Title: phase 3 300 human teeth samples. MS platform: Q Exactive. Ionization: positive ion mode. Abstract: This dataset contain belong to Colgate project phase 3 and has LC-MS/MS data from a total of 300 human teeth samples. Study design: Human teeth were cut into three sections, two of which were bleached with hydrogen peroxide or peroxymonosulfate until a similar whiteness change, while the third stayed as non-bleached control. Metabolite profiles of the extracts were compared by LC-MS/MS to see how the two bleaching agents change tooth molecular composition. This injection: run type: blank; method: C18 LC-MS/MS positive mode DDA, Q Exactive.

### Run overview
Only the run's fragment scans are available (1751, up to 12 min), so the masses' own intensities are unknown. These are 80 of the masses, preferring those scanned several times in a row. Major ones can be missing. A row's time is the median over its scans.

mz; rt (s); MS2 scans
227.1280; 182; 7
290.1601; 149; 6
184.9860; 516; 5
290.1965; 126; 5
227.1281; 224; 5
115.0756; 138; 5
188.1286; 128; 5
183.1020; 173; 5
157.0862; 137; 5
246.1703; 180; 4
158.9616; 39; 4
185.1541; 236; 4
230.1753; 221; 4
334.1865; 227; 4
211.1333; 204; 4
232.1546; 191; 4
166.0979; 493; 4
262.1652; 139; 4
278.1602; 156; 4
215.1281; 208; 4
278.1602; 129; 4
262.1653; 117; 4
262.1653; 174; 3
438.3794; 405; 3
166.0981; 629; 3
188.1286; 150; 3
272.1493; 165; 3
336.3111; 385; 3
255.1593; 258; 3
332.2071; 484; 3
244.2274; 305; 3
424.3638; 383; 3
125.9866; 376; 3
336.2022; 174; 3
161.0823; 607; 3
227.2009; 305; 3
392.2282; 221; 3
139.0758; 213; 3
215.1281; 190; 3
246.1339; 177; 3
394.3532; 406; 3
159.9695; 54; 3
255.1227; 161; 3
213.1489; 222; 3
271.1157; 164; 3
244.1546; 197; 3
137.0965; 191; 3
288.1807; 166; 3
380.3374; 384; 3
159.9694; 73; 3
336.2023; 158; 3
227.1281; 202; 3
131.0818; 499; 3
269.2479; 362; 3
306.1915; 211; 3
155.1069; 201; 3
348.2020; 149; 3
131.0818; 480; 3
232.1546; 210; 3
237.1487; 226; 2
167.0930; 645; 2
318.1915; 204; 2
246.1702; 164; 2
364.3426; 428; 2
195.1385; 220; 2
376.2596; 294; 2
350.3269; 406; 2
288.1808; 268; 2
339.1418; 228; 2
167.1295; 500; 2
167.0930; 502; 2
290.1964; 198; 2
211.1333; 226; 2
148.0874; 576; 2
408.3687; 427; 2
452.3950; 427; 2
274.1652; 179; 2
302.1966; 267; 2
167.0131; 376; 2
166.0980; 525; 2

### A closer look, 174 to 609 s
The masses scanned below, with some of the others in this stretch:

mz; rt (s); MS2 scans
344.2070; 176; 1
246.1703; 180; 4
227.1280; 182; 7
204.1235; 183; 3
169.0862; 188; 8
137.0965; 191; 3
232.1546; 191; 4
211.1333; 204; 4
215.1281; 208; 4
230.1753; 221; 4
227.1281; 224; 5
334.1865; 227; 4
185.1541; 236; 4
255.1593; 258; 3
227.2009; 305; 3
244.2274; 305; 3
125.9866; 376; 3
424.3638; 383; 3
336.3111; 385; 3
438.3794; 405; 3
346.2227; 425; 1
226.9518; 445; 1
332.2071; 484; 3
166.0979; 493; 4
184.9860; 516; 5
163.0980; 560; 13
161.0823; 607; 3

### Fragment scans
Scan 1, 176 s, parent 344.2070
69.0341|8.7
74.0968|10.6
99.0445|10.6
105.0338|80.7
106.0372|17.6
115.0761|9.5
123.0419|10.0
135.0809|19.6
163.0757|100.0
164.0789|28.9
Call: C17H30NO6+; most likely C17H26O6 as [M+NH4]+. No structure assigned. Estimated probability 0.85.
Peaks:
  69.0341: C4H5O+
  99.0445: C5H7O2+
  105.0338: C7H5O+
  115.0761: C6H11O2+
  135.0809: C9H11O+
  163.0757: C10H11O2+

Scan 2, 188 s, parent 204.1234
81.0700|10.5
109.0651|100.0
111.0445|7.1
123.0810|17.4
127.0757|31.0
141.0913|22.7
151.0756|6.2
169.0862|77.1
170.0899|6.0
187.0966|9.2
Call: Ion formula C9H18NO4+; adduct and structure open. Estimated probability 1.00.
Peaks:
  81.0700: C6H9+
  109.0651: C7H9O+
  111.0445: C6H7O2+
  123.0810: C8H11O+
  127.0757: C7H11O2+
  141.0913: C8H13O2+
  151.0756: C9H11O2+
  169.0862: C9H13O3+
  187.0966: C9H15O4+

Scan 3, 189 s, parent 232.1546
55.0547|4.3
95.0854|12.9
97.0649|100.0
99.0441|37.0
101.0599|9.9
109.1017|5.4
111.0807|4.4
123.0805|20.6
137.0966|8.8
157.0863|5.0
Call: Ion formula C11H22NO4+; adduct and structure open. Estimated probability 1.00.
Peaks:
  55.0547: C4H7+
  95.0854: C7H11+
  97.0649: C6H9O+
  99.0441: C5H7O2+
  101.0599: C5H9O2+
  109.1017: C8H13+
  111.0807: C7H11O+
  123.0805: C8H11O+
  137.0966: C9H13O+
  157.0863: C8H13O3+

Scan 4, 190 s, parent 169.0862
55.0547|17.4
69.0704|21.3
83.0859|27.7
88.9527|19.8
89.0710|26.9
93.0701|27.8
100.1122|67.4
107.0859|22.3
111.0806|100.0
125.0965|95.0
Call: Ion formula C9H13O3+; adduct and structure open. Estimated probability 1.00.
Peaks:
  55.0547: C4H7+
  69.0704: C5H9+
  83.0859: C6H11+
  93.0701: C7H9+
  107.0859: C8H11+
  111.0806: C7H11O+
  125.0965: C8H13O+

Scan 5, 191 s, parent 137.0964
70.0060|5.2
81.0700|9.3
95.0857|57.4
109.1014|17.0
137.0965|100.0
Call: Ion formula C9H13O+; adduct and structure open. Estimated probability 0.99.
Chance of each structure for C9H12O [M+H]+:
  2-cyclohex-2-en-1-ylidenepropanal, CC(C=O)=C1C=CCCC1: 0.04
  tricyclo[4.3.0.03,8]nonan-2-one, O=C1C2CCC3CC2CC13: 0.04
  spiro[2.5]oct-7-ene-7-carbaldehyde, O=CC1=CC2(CCC1)CC2: 0.04
  5-methylidene-4-oxatricyclo[4.3.0.03,8]nonane, C=C1OC2CC3CC2CC13: 0.03
  not listed: 0.85
Peaks:
  81.0700: C6H9+
  95.0857: C7H11+
  109.1014: C8H13+
  137.0965: precursor

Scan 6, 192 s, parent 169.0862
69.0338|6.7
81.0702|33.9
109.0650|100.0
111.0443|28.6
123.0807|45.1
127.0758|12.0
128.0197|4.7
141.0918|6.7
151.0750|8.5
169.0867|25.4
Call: Ion formula C9H13O3+; adduct and structure open. Estimated probability 1.00.
Peaks:
  69.0338: C4H5O+
  81.0702: C6H9+
  109.0650: C7H9O+
  111.0443: C6H7O2+
  123.0807: C8H11O+
  127.0758: C7H11O2+
  141.0918: C8H13O2+
  151.0750: C9H11O2+
  169.0867: precursor

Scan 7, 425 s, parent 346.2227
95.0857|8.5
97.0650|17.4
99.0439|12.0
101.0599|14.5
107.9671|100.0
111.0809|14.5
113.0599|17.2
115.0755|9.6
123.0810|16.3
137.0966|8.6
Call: Tentative composition C17H32NO6+. This ion alone may not settle the call. Much of the strong signal is not assigned to this ion.

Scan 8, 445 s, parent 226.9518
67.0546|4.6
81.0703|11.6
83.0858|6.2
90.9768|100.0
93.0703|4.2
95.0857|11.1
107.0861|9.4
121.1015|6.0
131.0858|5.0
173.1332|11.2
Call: Reads as salt cluster ion. Estimated probability 0.97.

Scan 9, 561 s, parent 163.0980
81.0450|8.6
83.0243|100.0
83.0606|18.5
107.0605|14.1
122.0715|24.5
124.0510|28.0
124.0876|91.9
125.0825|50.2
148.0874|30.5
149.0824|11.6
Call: Ion formula C8H11N4+; adduct and structure open. Estimated probability 0.98.
Peaks:
  81.0450: C4H5N2+
  83.0606: C4H7N2+
  107.0605: C6H7N2+
  122.0715: C6H8N3+
  124.0876: C6H10N3+
  125.0825: C5H9N4+
  149.0824: C7H9N4+

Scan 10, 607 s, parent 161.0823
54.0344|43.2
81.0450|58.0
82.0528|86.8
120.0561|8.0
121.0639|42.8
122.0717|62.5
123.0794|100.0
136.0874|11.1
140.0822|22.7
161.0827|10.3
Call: Ion formula C8H9N4+; adduct and structure open. Estimated probability 0.94.
Peaks:
  54.0344: C3H4N+
  81.0450: C4H5N2+
  120.0561: C6H6N3+
  121.0639: C6H7N3+•
  122.0717: C6H8N3+
  161.0827: precursor

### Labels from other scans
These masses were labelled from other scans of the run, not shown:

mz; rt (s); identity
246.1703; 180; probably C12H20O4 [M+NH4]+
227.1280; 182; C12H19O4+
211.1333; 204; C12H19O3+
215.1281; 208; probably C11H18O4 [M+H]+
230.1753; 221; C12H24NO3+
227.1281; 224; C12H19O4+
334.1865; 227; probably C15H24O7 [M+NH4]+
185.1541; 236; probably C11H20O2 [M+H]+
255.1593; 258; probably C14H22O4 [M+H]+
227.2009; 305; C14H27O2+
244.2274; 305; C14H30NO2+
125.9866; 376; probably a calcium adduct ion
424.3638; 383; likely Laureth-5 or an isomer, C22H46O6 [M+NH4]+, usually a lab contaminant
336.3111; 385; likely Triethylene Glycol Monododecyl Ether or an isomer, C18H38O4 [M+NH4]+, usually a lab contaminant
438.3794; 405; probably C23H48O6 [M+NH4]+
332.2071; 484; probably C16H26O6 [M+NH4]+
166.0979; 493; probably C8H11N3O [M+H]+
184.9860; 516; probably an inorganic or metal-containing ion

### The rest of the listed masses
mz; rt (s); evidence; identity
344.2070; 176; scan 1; probably C17H26O6 [M+NH4]+
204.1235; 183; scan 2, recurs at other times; C9H18NO4+ (perhaps background, or a peak's tail)
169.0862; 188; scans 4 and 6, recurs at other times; C9H13O3+ (perhaps background, or a peak's tail)
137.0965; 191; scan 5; C9H13O+
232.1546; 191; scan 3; C11H22NO4+
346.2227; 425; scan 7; tentatively C17H32NO6+ (the spectrum may be mixed)
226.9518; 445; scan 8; probably a salt cluster ion
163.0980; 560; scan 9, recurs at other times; C8H11N4+ (perhaps background, or a peak's tail)
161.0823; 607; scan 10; C8H9N4+